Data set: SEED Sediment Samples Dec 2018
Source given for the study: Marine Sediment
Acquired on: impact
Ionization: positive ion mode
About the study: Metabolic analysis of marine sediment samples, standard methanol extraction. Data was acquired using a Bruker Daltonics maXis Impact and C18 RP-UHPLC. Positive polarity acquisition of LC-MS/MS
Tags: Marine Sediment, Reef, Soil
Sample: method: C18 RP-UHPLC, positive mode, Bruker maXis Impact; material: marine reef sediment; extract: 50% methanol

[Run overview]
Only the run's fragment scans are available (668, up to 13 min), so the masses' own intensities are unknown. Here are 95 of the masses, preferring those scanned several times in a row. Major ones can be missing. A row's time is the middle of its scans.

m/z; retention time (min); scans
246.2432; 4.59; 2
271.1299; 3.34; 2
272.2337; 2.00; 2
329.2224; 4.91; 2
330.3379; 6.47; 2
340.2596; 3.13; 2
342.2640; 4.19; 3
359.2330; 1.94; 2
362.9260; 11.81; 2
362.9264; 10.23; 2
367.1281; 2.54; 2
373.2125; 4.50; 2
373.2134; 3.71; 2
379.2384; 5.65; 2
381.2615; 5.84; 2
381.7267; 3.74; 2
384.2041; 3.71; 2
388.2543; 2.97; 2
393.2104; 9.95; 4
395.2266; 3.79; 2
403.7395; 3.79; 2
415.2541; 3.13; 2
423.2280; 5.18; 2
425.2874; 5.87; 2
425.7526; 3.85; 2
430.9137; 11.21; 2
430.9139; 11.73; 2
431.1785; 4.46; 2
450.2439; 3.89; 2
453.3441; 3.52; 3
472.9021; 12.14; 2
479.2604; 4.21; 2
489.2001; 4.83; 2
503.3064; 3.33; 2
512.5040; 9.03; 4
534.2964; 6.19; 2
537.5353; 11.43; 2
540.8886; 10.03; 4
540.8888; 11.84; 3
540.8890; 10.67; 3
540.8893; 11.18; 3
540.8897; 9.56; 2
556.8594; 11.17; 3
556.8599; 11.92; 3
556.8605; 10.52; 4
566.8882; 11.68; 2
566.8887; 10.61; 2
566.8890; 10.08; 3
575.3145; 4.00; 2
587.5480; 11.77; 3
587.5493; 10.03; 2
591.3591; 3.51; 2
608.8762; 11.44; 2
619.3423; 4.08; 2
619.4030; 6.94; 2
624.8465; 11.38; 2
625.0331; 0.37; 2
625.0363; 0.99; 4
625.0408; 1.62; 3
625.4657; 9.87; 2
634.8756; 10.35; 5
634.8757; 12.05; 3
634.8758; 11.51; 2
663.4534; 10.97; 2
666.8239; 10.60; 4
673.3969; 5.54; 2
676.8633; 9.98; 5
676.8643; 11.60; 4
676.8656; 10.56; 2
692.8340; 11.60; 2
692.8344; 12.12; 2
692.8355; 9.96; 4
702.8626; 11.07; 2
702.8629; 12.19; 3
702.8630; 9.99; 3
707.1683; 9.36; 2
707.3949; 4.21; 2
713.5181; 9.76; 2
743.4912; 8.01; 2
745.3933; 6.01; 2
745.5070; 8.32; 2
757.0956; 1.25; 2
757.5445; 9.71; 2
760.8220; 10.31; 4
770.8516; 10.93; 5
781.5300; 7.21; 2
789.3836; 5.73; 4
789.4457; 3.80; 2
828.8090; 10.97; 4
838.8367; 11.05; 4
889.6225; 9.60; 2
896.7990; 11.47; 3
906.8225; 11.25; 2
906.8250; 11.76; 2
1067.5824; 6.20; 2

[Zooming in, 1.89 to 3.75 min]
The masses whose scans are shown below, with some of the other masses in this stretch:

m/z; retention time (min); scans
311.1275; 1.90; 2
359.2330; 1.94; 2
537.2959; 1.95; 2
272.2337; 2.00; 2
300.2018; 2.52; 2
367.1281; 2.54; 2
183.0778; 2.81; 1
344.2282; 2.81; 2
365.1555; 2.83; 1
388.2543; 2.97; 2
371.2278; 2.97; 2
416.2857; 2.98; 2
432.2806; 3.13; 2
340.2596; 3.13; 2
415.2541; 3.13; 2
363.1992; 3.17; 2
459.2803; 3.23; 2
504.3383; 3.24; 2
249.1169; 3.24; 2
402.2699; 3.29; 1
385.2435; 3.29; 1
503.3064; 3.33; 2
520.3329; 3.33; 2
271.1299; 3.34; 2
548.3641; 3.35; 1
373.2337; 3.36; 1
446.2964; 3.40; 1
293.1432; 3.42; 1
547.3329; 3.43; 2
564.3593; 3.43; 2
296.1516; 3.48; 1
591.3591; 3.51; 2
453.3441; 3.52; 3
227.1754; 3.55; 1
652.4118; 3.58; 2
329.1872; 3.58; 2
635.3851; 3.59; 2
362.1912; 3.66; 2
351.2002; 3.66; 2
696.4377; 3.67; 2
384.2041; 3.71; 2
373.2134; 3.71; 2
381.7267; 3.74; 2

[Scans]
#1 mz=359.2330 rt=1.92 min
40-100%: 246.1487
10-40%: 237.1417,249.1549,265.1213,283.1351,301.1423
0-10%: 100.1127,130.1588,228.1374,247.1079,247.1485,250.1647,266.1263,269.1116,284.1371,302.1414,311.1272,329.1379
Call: Candidate ion formulas, none certain: C21H31N2O3+, score 0.09.

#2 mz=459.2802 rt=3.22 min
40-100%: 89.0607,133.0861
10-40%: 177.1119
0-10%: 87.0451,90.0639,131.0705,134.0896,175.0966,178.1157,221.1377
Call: The ion is C20H43O11+. (p = 0.99). Class: Organooxygen compounds.
Peak formulas, by exact mass: 133.0861: C6H13O3+; 177.1119: C8H17O4+

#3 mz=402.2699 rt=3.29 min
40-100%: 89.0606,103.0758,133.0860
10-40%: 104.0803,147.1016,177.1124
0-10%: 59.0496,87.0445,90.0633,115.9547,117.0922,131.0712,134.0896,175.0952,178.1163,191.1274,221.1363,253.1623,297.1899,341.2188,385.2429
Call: Likely COCCOCCOCCOCCOCCOCCOCCOCCO (C17H36O9, [M+NH4]+). (p = 0.77). Class: Organooxygen compounds.
Peak formulas, by exact mass: 89.0606: C4H9O2+; 103.0758: C5H11O2+; 133.0860: C6H13O3+; 147.1016: C7H15O3+; 177.1124: C8H17O4+; 385.2429: C17H37O9+
Chance of each structure for C17H36O9 [M+NH4]+: COCCOCCOCCOCCOCCOCCOCCOCCO, p=0.77; something else, p=0.23

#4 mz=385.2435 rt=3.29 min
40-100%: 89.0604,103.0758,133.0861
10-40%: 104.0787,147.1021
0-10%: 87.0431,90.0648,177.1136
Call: Comes out with scan 3, and together they fit one molecule, C17H36O9, as [M+NH4]+ there and [M+H]+ here. [M+H]+ of C17H36O9; best candidate, uncertain: COCCOCCOCCOCCOCCOCCOCCOCCO. (p = 0.67).
Peak formulas, by exact mass: 87.0431: C4H7O2+; 89.0604: C4H9O2+; 103.0758: C5H11O2+; 133.0861: C6H13O3+; 147.1021: C7H15O3+
Chance of each structure for C17H36O9 [M+H]+: COCCOCCOCCOCCOCCOCCOCCOCCO, p=0.67; something else, p=0.33

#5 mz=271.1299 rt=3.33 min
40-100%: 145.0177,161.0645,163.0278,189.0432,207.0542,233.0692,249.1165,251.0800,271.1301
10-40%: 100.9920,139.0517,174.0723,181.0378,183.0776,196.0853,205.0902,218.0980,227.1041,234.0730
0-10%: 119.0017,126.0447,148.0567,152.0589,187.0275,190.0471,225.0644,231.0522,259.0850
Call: Likely calcium adduct ion: CaC9H24N2O3Na+. (p = 0.55)

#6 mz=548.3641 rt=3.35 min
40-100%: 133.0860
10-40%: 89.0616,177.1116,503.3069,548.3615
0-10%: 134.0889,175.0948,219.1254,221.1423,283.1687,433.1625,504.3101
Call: Likely formula C24H50O12 ([M+NH4]+, ion C24H54NO12+). (p = 0.91).
Peak formulas, by exact mass: 133.0860: C6H13O3+; 177.1116: C8H17O4+; 283.1687: C19H23O2+; 503.3069: C22H47O12+; 548.3615: precursor
Chance of each structure for C24H50O12 [M+NH4]+: CCOCCOCCOCCOCCOCCOCCOCCOCCOCCOCCOCCO (in silico), p=0.13; something else, p=0.87

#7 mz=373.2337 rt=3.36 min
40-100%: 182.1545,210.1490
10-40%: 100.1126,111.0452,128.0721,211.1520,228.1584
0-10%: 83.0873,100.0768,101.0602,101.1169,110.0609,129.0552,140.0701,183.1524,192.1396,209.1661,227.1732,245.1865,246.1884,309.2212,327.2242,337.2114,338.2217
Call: Likely O=C(O)CCCCC(=O)NCCCCCCNC(=O)CCCCC(=O)O (C18H32N2O6, [M+H]+). (p = 0.78).
Peak formulas, by exact mass: 100.1126: C6H14N+; 110.0609: C6H8NO+; 140.0701: C7H10NO2+; 182.1545: C11H20NO+; 210.1490: C12H20NO2+; 228.1584: C12H22NO3+; 245.1865: C12H25N2O3+; 337.2114: C18H29N2O4+
Chance of each structure for C18H32N2O6 [M+H]+: O=C(O)CCCCC(=O)NCCCCCCNC(=O)CCCCC(=O)O, p=0.78; something else, p=0.22

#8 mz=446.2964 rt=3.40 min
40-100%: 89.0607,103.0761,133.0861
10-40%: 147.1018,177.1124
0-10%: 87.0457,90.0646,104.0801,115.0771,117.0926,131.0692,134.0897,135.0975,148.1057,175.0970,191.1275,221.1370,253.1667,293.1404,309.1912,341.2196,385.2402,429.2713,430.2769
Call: The ion is C19H44NO10+. This ion alone may not settle the call. (p = 0.98).
Peak formulas, by exact mass: 103.0761: C5H11O2+; 133.0861: C6H13O3+; 147.1018: C7H15O3+; 177.1124: C8H17O4+; 191.1275: C9H19O4+

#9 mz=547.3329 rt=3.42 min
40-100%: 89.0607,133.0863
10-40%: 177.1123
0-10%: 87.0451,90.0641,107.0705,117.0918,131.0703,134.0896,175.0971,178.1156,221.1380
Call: Likely dodecaethylene glycol, OCCOCCOCCOCCOCCOCCOCCOCCOCCOCCOCCOCCO (C24H50O13, [M+H]+). (p = 0.83). Class: Organooxygen compounds.
Peak formulas, by exact mass: 131.0703: C6H11O3+; 133.0863: C6H13O3+; 177.1123: C8H17O4+
Chance of each structure for C24H50O13 [M+H]+: dodecaethylene glycol, OCCOCCOCCOCCOCCOCCOCCOCCOCCOCCOCCOCCO, p=0.83; something else, p=0.17

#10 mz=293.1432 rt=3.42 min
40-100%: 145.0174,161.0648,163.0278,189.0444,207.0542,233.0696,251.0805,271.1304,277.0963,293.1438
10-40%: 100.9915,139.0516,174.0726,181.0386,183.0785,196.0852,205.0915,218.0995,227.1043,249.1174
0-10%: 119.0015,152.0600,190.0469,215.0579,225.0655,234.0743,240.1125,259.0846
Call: Likely calcium adduct ion: CaC15H25O3+. (p = 0.55)

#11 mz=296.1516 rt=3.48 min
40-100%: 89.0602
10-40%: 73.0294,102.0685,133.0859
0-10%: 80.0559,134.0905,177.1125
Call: By mass alone: 133.0859 C6H13O3+, 89.0602 C4H9O2+. Commonly read as 133.0859 (polyethylene glycol unit), 89.0602 (polyethylene glycol unit), though other structures fit. Candidate ion formulas, none certain: C12H26NO5S+, score 0.21.

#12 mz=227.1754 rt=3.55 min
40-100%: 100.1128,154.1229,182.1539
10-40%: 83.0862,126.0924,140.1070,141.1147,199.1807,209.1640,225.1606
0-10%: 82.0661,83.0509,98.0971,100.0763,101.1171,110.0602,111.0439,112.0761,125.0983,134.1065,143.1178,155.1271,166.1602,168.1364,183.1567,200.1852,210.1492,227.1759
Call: [M+H]+ of C12H22N2O2; best candidate, uncertain: 1,8-diazacyclotetradecane-2,7-dione, O=C1CCCCC(=O)NCCCCCCN1. (p = 0.58).
Peak formulas, by exact mass: 83.0862: C6H11+; 98.0971: C6H12N+; 100.0763: C5H10NO+; 100.1128: C6H14N+; 111.0439: C6H7O2+; 112.0761: C6H10NO+; 140.1070: C8H14NO+; 143.1178: C7H15N2O+; 154.1229: C9H16NO+; 182.1539: C11H20NO+; 199.1807: C11H23N2O+; 209.1640: C12H21N2O+; 210.1492: C12H20NO2+; 227.1759: precursor
Chance of each structure for C12H22N2O2 [M+H]+: 1,8-diazacyclotetradecane-2,7-dione, O=C1CCCCC(=O)NCCCCCCN1, p=0.58; something else, p=0.42

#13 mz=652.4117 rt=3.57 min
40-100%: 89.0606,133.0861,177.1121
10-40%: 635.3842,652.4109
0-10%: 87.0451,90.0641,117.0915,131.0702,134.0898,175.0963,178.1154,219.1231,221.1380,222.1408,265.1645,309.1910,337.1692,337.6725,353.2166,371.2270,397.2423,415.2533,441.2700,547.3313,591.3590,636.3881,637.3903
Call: Likely HO-PEG14-OH, OCCOCCOCCOCCOCCOCCOCCOCCOCCOCCOCCOCCOCCOCCO (C28H58O15, [M+NH4]+). (p = 0.86). Class: Organooxygen compounds.
Peak formulas, by exact mass: 131.0702: C6H11O3+; 133.0861: C6H13O3+; 175.0963: C8H15O4+; 177.1121: C8H17O4+; 221.1380: C10H21O5+; 265.1645: C12H25O6+; 635.3842: C28H59O15+; 652.4109: precursor
Chance of each structure for C28H58O15 [M+NH4]+: HO-PEG14-OH, OCCOCCOCCOCCOCCOCCOCCOCCOCCOCCOCCOCCOCCOCCO, p=0.86; something else, p=0.14

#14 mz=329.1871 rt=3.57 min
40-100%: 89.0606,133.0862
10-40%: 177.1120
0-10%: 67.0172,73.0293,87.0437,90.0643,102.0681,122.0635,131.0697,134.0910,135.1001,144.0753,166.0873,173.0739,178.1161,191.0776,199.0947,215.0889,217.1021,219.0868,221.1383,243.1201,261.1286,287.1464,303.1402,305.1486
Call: By mass alone: 133.0862 C6H13O3+, 87.0437 C4H7O2+. Commonly read as 133.0862 (polyethylene glycol unit), though other structures fit.

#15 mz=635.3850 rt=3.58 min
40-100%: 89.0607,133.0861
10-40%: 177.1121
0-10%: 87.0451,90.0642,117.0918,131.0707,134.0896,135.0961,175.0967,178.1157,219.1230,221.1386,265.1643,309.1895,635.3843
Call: Elutes with scan 13, and together they fit one molecule, C28H58O15, as [M+NH4]+ there and [M+H]+ here. Likely HO-PEG14-OH, OCCOCCOCCOCCOCCOCCOCCOCCOCCOCCOCCOCCOCCOCCO (C28H58O15, [M+H]+). (p = 0.82).
Peak formulas, by exact mass: 131.0707: C6H11O3+; 133.0861: C6H13O3+; 175.0967: C8H15O4+; 177.1121: C8H17O4+; 221.1386: C10H21O5+; 635.3843: precursor
Chance of each structure for C28H58O15 [M+H]+: HO-PEG14-OH, OCCOCCOCCOCCOCCOCCOCCOCCOCCOCCOCCOCCOCCOCCO, p=0.82; something else, p=0.18

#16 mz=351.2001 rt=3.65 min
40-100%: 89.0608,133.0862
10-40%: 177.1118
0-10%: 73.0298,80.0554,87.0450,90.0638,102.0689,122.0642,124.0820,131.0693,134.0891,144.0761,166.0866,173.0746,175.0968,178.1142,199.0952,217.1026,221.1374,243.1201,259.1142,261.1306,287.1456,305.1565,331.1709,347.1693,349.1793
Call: By mass alone: 144.0761 C5H10N3O2+, 133.0862 C6H13O3+. Commonly read as 133.0862 (polyethylene glycol unit), though other structures fit.

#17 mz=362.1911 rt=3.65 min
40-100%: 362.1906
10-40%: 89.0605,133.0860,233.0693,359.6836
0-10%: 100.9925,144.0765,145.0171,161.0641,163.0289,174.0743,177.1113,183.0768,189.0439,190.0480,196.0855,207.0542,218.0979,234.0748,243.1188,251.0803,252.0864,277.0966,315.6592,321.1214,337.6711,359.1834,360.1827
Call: By mass alone: 144.0765 C5H10N3O2+, 133.0860 C6H13O3+. Commonly read as 133.0860 (polyethylene glycol unit), though other structures fit.

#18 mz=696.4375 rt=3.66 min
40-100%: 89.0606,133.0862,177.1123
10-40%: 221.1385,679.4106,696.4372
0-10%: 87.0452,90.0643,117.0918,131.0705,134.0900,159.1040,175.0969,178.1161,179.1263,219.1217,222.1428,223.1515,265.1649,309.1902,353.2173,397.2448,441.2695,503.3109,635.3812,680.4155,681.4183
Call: Likely HO-PEG15-OH, OCCOCCOCCOCCOCCOCCOCCOCCOCCOCCOCCOCCOCCOCCOCCO (C30H62O16, [M+NH4]+). (p = 0.76). Class: Organooxygen compounds.
Peak formulas, by exact mass: 131.0705: C6H11O3+; 133.0862: C6H13O3+; 175.0969: C8H15O4+; 177.1123: C8H17O4+; 221.1385: C10H21O5+; 265.1649: C12H25O6+; 679.4106: C30H63O16+; 696.4372: precursor
Chance of each structure for C30H62O16 [M+NH4]+: HO-PEG15-OH, OCCOCCOCCOCCOCCOCCOCCOCCOCCOCCOCCOCCOCCOCCOCCO, p=0.76; something else, p=0.24

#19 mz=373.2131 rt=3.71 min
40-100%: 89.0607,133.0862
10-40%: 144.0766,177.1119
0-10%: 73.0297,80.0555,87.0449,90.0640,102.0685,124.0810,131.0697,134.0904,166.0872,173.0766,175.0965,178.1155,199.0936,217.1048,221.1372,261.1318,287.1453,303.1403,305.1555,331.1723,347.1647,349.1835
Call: Likely magnesium adduct ion: MgC17H35NO4S+. (p = 0.54)

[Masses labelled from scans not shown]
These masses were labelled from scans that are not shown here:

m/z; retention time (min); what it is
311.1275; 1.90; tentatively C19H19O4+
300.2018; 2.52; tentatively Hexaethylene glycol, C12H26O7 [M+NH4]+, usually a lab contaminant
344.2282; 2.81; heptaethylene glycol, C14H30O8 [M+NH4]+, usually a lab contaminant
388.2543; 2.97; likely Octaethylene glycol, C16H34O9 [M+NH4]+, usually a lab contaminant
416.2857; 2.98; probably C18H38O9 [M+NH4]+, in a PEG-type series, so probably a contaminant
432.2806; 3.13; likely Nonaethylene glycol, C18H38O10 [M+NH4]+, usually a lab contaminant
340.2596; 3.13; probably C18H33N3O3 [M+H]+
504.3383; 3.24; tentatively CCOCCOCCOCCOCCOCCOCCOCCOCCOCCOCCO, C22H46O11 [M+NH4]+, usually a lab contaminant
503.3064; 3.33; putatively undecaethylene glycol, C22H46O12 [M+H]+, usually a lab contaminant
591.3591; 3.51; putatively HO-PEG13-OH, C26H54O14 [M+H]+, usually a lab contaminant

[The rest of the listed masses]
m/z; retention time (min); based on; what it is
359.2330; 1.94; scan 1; unassigned
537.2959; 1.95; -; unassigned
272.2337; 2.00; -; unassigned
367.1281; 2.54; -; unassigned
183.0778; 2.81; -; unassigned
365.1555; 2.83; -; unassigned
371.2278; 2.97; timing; probably [M+H]+ of the molecule that gives 388.2543 (likely Octaethylene glycol), usually a lab contaminant
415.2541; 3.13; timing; probably [M+H]+ of the molecule that gives 432.2806 (likely Nonaethylene glycol), usually a lab contaminant
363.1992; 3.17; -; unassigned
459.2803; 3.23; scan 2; C20H43O11+, in a PEG-type series, so probably a contaminant
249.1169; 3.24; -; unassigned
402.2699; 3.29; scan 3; likely COCCOCCOCCOCCOCCOCCOCCOCCO, C17H36O9 [M+NH4]+, usually a lab contaminant
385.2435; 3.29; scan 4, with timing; probably [M+H]+ of the molecule that gives 402.2699 (likely COCCOCCOCCOCCOCCOCCOCCOCCO), usually a lab contaminant
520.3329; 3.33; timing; probably [M+NH4]+ of the molecule that gives 503.3064 (putatively undecaethylene glycol), usually a lab contaminant
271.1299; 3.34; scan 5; probably a calcium adduct ion
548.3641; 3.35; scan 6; probably C24H50O12 [M+NH4]+, in a PEG-type series, so probably a contaminant
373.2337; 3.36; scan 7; likely O=C(O)CCCCC(=O)NCCCCCCNC(=O)CCCCC(=O)O, C18H32N2O6 [M+H]+, usually a lab contaminant
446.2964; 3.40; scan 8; probably C19H44NO10+
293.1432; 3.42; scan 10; probably a calcium adduct ion
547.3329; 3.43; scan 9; likely dodecaethylene glycol, C24H50O13 [M+H]+, usually a lab contaminant
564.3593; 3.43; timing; probably [M+NH4]+ of the molecule that gives 547.3329 (likely dodecaethylene glycol), usually a lab contaminant
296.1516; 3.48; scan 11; unassigned
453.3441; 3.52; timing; probably [2M+H]+ of the molecule that gives 227.1754 (tentatively 1,8-diazacyclotetradecane-2,7-dione), usually a lab contaminant
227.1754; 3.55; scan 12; tentatively 1,8-diazacyclotetradecane-2,7-dione, C12H22N2O2 [M+H]+, usually a lab contaminant
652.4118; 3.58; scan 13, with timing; probably [M+NH4]+ of the molecule that gives 635.3851 (likely HO-PEG14-OH), usually a lab contaminant
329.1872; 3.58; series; probably an ethoxylated polymer, in a series 44.026 Da apart in neutral mass
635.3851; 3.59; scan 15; likely HO-PEG14-OH, C28H58O15 [M+H]+, usually a lab contaminant
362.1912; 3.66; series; probably an ethoxylated polymer, in a series 44.026 Da apart in neutral mass
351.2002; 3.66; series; probably an ethoxylated polymer, in a series 44.026 Da apart in neutral mass
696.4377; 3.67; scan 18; likely HO-PEG15-OH, C30H62O16 [M+NH4]+, usually a lab contaminant
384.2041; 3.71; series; probably an ethoxylated polymer, in a series 44.026 Da apart in neutral mass
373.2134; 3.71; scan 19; probably a magnesium adduct ion, in a PEG-type series, so probably a contaminant
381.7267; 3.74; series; probably an ethoxylated polymer, in a series 44.026 Da apart in neutral mass

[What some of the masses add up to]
- At 2.97 min, 2 masses probably come from one molecule, likely Octaethylene glycol (C16H34O9), usually a lab contaminant: 388.2543 [M+NH4]+ and 371.2278 [M+H]+.
- At 3.13 min, 2 masses probably come from one molecule, likely Nonaethylene glycol (C18H38O10), usually a lab contaminant: 432.2806 [M+NH4]+ and 415.2541 [M+H]+.
- At 3.29 min, 2 masses probably come from one molecule, likely COCCOCCOCCOCCOCCOCCOCCOCCO (C17H36O9), usually a lab contaminant: 402.2699 [M+NH4]+ and 385.2435 [M+H]+.
- At 3.33 min, 2 masses probably come from one molecule, putatively undecaethylene glycol (C22H46O12), usually a lab contaminant: 503.3064 [M+H]+ and 520.3329 [M+NH4]+.
- At 3.43 min, 2 masses probably come from one molecule, likely dodecaethylene glycol (C24H50O13), usually a lab contaminant: 547.3329 [M+H]+ and 564.3593 [M+NH4]+.
- At 3.55 min, 2 masses probably come from one molecule, tentatively 1,8-diazacyclotetradecane-2,7-dione (C12H22N2O2), usually a lab contaminant: 227.1754 [M+H]+ and 453.3441 [2M+H]+.
- At 3.59 min, 2 masses probably come from one molecule, likely HO-PEG14-OH (C28H58O15), usually a lab contaminant: 635.3851 [M+H]+ and 652.4118 [M+NH4]+.